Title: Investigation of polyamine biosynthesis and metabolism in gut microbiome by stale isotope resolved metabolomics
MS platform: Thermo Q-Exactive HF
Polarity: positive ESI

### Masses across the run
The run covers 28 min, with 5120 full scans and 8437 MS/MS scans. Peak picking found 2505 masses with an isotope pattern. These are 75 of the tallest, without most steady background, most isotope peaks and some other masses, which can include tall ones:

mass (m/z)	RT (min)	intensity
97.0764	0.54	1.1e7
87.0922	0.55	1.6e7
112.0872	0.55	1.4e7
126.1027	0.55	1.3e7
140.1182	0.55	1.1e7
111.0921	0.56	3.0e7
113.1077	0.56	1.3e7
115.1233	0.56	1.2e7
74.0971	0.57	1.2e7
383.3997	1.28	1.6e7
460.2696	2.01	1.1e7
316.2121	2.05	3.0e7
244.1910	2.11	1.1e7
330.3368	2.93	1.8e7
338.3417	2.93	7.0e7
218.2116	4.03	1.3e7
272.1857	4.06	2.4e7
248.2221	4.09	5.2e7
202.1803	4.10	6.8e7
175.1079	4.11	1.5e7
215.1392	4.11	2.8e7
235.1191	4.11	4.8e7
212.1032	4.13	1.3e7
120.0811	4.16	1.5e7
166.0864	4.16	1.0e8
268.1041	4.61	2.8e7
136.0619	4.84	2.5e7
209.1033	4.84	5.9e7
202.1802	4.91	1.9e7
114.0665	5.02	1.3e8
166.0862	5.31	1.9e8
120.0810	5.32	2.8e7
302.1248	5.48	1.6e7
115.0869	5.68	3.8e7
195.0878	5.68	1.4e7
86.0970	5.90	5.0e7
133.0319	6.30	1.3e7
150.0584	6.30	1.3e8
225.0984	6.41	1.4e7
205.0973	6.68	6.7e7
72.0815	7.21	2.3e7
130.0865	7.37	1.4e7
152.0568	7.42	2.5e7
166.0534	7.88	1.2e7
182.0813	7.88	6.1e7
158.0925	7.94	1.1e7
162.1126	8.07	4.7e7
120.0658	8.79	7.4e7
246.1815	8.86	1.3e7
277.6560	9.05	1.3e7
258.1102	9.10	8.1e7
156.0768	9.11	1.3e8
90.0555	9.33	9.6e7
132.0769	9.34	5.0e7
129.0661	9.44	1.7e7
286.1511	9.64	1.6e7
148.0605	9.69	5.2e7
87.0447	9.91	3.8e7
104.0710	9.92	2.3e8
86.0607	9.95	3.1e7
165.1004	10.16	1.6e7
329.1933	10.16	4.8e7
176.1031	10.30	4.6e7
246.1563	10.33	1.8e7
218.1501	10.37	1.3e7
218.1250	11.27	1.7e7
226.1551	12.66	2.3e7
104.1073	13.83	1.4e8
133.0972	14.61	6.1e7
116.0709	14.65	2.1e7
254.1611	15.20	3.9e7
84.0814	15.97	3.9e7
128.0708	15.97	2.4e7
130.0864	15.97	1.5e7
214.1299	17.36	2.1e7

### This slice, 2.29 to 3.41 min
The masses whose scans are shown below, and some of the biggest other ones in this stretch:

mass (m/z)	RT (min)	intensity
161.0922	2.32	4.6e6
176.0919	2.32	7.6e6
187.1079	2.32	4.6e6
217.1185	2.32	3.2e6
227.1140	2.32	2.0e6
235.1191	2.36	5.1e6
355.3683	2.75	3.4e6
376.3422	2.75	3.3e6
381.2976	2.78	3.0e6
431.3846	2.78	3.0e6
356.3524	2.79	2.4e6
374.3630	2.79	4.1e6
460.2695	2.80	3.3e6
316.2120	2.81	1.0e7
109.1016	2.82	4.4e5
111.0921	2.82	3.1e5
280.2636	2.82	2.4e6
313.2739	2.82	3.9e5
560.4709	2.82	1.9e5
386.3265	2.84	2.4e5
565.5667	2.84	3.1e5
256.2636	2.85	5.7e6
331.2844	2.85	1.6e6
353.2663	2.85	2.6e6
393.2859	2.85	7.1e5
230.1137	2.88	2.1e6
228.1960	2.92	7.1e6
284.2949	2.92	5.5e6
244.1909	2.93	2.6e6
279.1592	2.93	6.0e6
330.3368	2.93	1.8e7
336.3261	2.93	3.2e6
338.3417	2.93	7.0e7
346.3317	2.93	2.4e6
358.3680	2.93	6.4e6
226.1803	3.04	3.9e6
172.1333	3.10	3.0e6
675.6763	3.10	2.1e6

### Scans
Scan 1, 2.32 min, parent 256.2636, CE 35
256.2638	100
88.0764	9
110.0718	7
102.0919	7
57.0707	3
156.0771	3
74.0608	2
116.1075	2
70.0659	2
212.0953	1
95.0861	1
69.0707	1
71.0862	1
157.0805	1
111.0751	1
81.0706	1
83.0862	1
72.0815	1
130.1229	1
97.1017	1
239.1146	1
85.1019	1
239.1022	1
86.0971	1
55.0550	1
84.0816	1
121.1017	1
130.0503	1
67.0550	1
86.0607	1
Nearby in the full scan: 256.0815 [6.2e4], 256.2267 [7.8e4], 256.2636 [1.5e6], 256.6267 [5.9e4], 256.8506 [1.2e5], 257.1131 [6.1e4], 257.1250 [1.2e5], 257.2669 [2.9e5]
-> Likely Palmitamide, CCCCCCCCCCCCCCCC(N)=O or a close isomer (C16H33NO, [M+H]+).
Peak assignments: 256.2638 C16H34NO+ precursor; 130.1229 C7H16NO+ (C9H18 lost); 121.1017 C9H13+; 116.1075 C6H14NO+ (C10H20 lost); 102.0919 C5H12NO+ (C11H22 lost); 97.1017 C7H13+ (C9H21NO lost); 95.0861 C7H11+; 88.0764 C4H10NO+ (C12H24 lost); 86.0971 C5H12N+ (C11H22O lost); 86.0607 C4H8NO+ (C12H26 lost); 85.1019 C6H13+ (C10H21NO lost); 84.0816 C5H10N+ (C11H24O lost); 83.0862 C6H11+ (C10H23NO lost); 81.0706 C6H9+; 74.0608 C3H8NO+ (C13H26 lost); 72.0815 C4H10N+ (C12H24O lost); 71.0862 C5H11+ (C11H23NO lost); 70.0659 C4H8N+ (C12H26O lost); 69.0707 C5H9+ (C11H25NO lost); 67.0550 C5H7+; 57.0707 C4H9+ (C12H25NO lost); 55.0550 C4H7+

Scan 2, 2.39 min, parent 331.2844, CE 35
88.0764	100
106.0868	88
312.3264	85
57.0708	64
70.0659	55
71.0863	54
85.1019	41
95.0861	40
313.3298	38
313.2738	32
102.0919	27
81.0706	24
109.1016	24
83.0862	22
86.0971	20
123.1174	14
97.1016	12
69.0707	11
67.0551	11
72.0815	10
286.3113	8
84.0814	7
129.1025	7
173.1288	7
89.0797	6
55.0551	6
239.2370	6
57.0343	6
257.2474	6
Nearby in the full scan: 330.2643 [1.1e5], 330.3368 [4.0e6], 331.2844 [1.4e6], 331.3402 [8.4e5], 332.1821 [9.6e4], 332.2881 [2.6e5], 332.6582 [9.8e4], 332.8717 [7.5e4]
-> Neutral losses: H2O to 313.2738. Low-mass fragments fit 129.1025 C6H13N2O+, 123.1174 C9H15+, 109.1016 C8H13+, 106.0868 C4H12NO2+, 102.0919 C5H12NO+, 97.1016 C7H13+, 95.0861 C7H11+, 88.0764 C4H10NO+, 86.0971 C5H12N+, 85.1019 C6H13+, 84.0814 C5H10N+, 83.0862 C6H11+, 81.0706 C6H9+, 72.0815 C4H10N+, 71.0863 C5H11+, 70.0659 C4H8N+, 69.0707 C5H9+, 67.0551 C5H7+. Often a marker: 86.0971 (leucine or isoleucine immonium), 70.0659 (proline immonium); isomers are possible.

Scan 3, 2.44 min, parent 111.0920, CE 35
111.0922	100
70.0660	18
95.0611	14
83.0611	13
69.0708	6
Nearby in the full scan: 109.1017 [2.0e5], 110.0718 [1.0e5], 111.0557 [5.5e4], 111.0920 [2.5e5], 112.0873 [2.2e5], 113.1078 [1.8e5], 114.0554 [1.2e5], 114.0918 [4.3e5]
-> Ion formula C6H11N2+; adduct and structure open.
Peak assignments: 111.0922 C6H11N2+ precursor; 95.0611 C5H7N2+ (CH4 lost); 83.0611 C4H7N2+ (C2H4 lost); 70.0660 C4H8N+ (C2H3N lost); 69.0708 C5H9+ (CH2N2 lost)

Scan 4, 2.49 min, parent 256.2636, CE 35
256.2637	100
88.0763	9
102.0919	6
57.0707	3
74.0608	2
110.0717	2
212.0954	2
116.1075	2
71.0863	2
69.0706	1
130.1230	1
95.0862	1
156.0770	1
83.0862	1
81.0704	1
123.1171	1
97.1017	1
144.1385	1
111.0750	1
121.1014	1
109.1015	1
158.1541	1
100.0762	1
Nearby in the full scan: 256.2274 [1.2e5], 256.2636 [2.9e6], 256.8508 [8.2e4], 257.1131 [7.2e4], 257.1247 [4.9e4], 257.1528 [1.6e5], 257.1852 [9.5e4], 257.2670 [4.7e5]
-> Likely Palmitamide, CCCCCCCCCCCCCCCC(N)=O or a close isomer (C16H33NO, [M+H]+).
Peak assignments: 256.2637 C16H34NO+ precursor; 158.1541 C9H20NO+ (C7H14 lost); 144.1385 C8H18NO+ (C8H16 lost); 130.1230 C7H16NO+ (C9H18 lost); 123.1171 C9H15+; 121.1014 C9H13+; 116.1075 C6H14NO+ (C10H20 lost); 109.1015 C8H13+; 102.0919 C5H12NO+ (C11H22 lost); 100.0762 C5H10NO+ (C11H24 lost); 97.1017 C7H13+ (C9H21NO lost); 95.0862 C7H11+; 88.0763 C4H10NO+ (C12H24 lost); 83.0862 C6H11+ (C10H23NO lost); 81.0704 C6H9+; 74.0608 C3H8NO+ (C13H26 lost); 71.0863 C5H11+ (C11H23NO lost); 69.0706 C5H9+ (C11H25NO lost); 57.0707 C4H9+ (C12H25NO lost)

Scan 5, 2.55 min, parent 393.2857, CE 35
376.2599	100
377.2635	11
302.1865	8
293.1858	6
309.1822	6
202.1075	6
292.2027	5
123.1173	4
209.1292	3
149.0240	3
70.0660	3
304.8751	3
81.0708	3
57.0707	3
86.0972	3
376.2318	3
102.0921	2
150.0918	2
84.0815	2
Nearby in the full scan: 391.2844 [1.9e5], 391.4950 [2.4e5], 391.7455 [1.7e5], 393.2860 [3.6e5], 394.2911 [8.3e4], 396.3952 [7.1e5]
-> Tentatively CC(C)(C)C(=O)Nc1cc(NC(=O)C(C)(C)C)cc(NC(=O)C(C)(C)C)c1 (C21H33N3O3, [M+NH4]+). Likely class: Benzene and substituted derivatives.
Chance of each structure for C21H33N3O3 [M+NH4]+: CC(C)(C)C(=O)Nc1cc(NC(=O)C(C)(C)C)cc(NC(=O)C(C)(C)C)c1: 0.62; N-[3,5-bis(2-methylbutanoylamino)phenyl]-2-methylbutanamide, CCC(C)C(=O)Nc1cc(NC(=O)C(C)CC)cc(NC(=O)C(C)CC)c1: 0.05; not listed: 0.33
Peak assignments: 376.2599 C21H34N3O3+ (NH3 lost); 292.2027 C16H26N3O2+ (C5H11NO lost)

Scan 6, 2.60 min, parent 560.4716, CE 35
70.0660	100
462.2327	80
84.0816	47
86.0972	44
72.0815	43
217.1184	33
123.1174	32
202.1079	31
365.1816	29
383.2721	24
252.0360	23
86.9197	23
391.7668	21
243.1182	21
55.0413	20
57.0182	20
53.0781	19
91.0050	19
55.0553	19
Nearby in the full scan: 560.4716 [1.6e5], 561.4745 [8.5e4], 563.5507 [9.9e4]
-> Low-mass fragments fit 123.1174 C9H15+, 86.0972 C5H12N+, 84.0816 C5H10N+, 72.0815 C4H10N+, 70.0660 C4H8N+. Often a marker: 86.0972 (leucine or isoleucine immonium), 84.0816 (lysine or pipecolate immonium), 70.0660 (proline immonium); isomers are possible.

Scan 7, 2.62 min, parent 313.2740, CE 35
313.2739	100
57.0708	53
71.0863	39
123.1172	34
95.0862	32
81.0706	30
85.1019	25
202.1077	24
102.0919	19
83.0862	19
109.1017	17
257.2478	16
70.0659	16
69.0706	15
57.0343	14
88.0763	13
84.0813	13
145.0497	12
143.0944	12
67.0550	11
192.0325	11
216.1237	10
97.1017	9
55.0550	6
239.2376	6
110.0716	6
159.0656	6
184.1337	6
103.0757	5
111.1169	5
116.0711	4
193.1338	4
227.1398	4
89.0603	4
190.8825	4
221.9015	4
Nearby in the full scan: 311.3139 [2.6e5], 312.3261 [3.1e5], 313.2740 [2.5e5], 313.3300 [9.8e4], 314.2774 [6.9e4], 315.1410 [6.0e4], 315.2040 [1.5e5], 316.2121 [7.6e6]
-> Low-mass fragments fit 123.1172 C9H15+, 111.1169 C8H15+, 110.0716 C5H8N3+, 109.1017 C8H13+, 103.0757 C5H11O2+, 102.0919 C5H12NO+, 97.1017 C7H13+, 95.0862 C7H11+, 89.0603 C4H9O2+, 88.0763 C4H10NO+, 85.1019 C6H13+, 84.0813 C5H10N+, 83.0862 C6H11+, 81.0706 C6H9+, 71.0863 C5H11+, 70.0659 C4H8N+, 69.0706 C5H9+, 67.0550 C5H7+. Often a marker: 84.0813 (lysine or pipecolate immonium), 70.0659 (proline immonium); isomers are possible.

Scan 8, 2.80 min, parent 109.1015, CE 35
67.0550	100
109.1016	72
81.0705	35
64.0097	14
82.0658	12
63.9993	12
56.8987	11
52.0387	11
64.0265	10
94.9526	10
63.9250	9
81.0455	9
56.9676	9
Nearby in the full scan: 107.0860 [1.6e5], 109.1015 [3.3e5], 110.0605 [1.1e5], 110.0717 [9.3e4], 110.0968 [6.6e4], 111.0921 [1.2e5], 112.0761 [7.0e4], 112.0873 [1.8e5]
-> Ion formula C8H13+; adduct and structure open. Possibly formed in the source.
Peak assignments: 109.1016 C8H13+ precursor; 81.0705 C6H9+ (C2H4 lost); 67.0550 C5H7+ (C3H6 lost)

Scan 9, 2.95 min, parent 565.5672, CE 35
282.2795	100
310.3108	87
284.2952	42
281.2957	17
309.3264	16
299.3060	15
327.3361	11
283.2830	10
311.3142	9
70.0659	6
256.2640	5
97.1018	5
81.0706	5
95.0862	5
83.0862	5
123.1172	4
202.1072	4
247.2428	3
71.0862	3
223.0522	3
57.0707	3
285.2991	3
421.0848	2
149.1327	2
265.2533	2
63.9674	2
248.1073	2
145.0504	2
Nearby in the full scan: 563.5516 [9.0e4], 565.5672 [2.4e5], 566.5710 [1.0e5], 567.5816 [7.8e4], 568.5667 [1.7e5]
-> Likely N-[2-(hexadecanoylamino)ethyl]octadecanamide, CCCCCCCCCCCCCCCCCC(=O)NCCNC(=O)CCCCCCCCCCCCCCC or a close isomer (C36H72N2O2, [M+H]+).
Peak assignments: 310.3108 C20H40NO+; 299.3060 C18H39N2O+; 284.2952 C18H38NO+; 282.2795 C18H36NO+; 281.2957 C18H37N2+; 256.2640 C16H34NO+; 123.1172 C9H15+; 97.1018 C7H13+; 95.0862 C7H11+; 83.0862 C6H11+; 81.0706 C6H9+; 70.0659 C4H8N+

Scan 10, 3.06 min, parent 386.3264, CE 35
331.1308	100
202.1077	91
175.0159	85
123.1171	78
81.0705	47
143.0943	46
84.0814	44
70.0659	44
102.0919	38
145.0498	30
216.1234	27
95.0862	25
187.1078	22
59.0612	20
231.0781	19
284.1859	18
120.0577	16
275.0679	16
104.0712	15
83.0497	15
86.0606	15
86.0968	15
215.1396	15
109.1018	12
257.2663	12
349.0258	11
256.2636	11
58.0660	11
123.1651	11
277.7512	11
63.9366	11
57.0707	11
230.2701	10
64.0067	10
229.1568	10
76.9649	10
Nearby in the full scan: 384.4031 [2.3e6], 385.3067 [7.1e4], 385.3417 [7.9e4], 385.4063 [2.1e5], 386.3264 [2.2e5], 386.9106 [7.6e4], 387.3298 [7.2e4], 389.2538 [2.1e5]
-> Low-mass fragments fit 123.1171 C9H15+, 109.1018 C8H13+, 104.0712 C4H10NO2+, 102.0919 C5H12NO+, 95.0862 C7H11+, 86.0968 C5H12N+, 86.0606 C4H8NO+, 84.0814 C5H10N+, 83.0497 C5H7O+, 81.0705 C6H9+, 70.0659 C4H8N+. Often a marker: 86.0968 (leucine or isoleucine immonium), 84.0814 (lysine or pipecolate immonium), 70.0659 (proline immonium); isomers are possible.

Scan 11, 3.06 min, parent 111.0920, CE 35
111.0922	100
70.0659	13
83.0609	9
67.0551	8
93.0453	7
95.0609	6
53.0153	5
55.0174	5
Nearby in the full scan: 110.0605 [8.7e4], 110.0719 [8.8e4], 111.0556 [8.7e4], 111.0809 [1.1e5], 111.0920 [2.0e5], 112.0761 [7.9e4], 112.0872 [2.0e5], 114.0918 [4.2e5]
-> Best ion formula, uncertain: C6H11N2+.
Peak assignments: 111.0922 C6H11N2+ precursor; 95.0609 C5H7N2+ (CH4 lost); 83.0609 C4H7N2+ (C2H4 lost); 70.0659 C4H8N+ (C2H3N lost); 67.0551 C5H7+ (CH4N2 lost)

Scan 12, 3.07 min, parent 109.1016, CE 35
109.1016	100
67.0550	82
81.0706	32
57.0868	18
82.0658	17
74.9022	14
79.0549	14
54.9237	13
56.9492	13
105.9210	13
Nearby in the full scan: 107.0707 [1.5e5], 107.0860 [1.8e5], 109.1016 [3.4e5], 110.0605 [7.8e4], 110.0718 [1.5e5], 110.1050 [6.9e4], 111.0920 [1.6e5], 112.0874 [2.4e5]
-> Ion formula C8H13+; adduct and structure open. Possibly formed in the source.
Peak assignments: 109.1016 C8H13+ precursor; 81.0706 C6H9+ (C2H4 lost); 79.0549 C6H7+ (C2H6 lost); 67.0550 C5H7+ (C3H6 lost)

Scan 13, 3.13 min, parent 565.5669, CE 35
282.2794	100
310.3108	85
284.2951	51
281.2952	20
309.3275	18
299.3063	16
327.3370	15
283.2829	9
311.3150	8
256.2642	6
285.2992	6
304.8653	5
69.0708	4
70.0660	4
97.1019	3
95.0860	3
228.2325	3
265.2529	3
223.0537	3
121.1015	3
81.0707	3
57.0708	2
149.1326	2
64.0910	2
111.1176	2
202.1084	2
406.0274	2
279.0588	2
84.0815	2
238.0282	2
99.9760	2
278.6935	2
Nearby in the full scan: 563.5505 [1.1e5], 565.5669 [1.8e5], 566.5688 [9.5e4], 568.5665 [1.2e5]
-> Likely N-[2-(hexadecanoylamino)ethyl]octadecanamide, CCCCCCCCCCCCCCCCCC(=O)NCCNC(=O)CCCCCCCCCCCCCCC or a close isomer (C36H72N2O2, [M+H]+).
Peak assignments: 310.3108 C20H40NO+; 309.3275 C20H41N2+; 299.3063 C18H39N2O+; 284.2951 C18H38NO+; 282.2794 C18H36NO+; 256.2642 C16H34NO+

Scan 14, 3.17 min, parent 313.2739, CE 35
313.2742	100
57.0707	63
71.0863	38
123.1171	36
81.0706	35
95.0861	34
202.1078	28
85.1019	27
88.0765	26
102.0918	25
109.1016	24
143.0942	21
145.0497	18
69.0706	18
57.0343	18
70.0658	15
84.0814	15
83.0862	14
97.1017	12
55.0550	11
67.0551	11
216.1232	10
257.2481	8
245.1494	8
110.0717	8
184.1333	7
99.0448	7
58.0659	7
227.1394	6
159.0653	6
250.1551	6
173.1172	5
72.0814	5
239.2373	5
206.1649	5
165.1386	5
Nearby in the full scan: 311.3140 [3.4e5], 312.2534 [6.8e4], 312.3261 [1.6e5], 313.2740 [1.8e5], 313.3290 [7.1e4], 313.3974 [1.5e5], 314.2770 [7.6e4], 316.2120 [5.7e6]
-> Low-mass fragments fit 123.1171 C9H15+, 110.0717 C5H8N3+, 109.1016 C8H13+, 102.0918 C5H12NO+, 99.0448 C5H7O2+, 97.1017 C7H13+, 95.0861 C7H11+, 88.0765 C4H10NO+, 85.1019 C6H13+, 84.0814 C5H10N+, 83.0862 C6H11+, 81.0706 C6H9+, 72.0814 C4H10N+, 71.0863 C5H11+, 70.0658 C4H8N+, 69.0706 C5H9+. Often a marker: 84.0814 (lysine or pipecolate immonium), 70.0658 (proline immonium); isomers are possible. The spectrum may be mixed.

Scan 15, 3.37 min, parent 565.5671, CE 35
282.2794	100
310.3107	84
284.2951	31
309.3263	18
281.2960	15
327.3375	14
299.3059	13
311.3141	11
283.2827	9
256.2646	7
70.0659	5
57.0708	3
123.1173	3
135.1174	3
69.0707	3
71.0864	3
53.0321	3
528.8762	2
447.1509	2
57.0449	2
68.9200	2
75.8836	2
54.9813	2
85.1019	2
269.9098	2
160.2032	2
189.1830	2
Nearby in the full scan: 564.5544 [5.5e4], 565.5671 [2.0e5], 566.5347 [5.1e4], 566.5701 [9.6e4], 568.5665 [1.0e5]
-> Likely N-[2-(hexadecanoylamino)ethyl]octadecanamide, CCCCCCCCCCCCCCCCCC(=O)NCCNC(=O)CCCCCCCCCCCCCCC or a close isomer (C36H72N2O2, [M+H]+).
Peak assignments: 327.3375 C20H43N2O+; 310.3107 C20H40NO+; 299.3059 C18H39N2O+; 284.2951 C18H38NO+; 282.2794 C18H36NO+; 281.2960 C18H37N2+; 256.2646 C16H34NO+; 70.0659 C4H8N+

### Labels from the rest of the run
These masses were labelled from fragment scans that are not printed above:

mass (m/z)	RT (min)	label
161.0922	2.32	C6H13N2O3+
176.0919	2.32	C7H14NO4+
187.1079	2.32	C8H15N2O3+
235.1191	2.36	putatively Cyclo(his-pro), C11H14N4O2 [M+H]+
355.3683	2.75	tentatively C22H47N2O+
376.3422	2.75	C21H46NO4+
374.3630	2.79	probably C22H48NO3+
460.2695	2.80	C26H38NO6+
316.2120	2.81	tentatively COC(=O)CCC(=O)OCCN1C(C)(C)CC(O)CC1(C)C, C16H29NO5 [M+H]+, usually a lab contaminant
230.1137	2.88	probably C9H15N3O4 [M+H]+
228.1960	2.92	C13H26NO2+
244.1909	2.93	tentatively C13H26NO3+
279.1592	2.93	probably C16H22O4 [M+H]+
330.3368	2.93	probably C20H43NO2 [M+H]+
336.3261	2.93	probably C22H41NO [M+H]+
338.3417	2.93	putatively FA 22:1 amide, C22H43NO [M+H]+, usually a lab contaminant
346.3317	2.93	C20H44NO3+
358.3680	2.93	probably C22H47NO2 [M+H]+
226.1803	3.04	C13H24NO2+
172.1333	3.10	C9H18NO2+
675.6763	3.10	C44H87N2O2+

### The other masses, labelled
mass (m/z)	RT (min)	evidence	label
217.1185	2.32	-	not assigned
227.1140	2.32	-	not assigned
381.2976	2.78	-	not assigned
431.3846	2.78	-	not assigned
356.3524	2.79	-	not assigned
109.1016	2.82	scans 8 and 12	probably C8H13+
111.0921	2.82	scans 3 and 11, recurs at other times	C6H11N2+ (perhaps background, or a peak's tail)
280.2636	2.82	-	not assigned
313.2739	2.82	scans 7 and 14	not assigned
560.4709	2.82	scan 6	not assigned
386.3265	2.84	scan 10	not assigned
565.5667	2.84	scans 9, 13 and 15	likely N-[2-(hexadecanoylamino)ethyl]octadecanamide or an isomer, C36H72N2O2 [M+H]+, usually a lab contaminant
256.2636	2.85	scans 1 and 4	likely Palmitamide or an isomer, C16H33NO [M+H]+, usually a lab contaminant
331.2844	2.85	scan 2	not assigned
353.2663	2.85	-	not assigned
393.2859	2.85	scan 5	tentatively CC(C)(C)C(=O)Nc1cc(NC(=O)C(C)(C)C)cc(NC(=O)C(C)(C)C)c1, C21H33N3O3 [M+NH4]+, usually a lab contaminant
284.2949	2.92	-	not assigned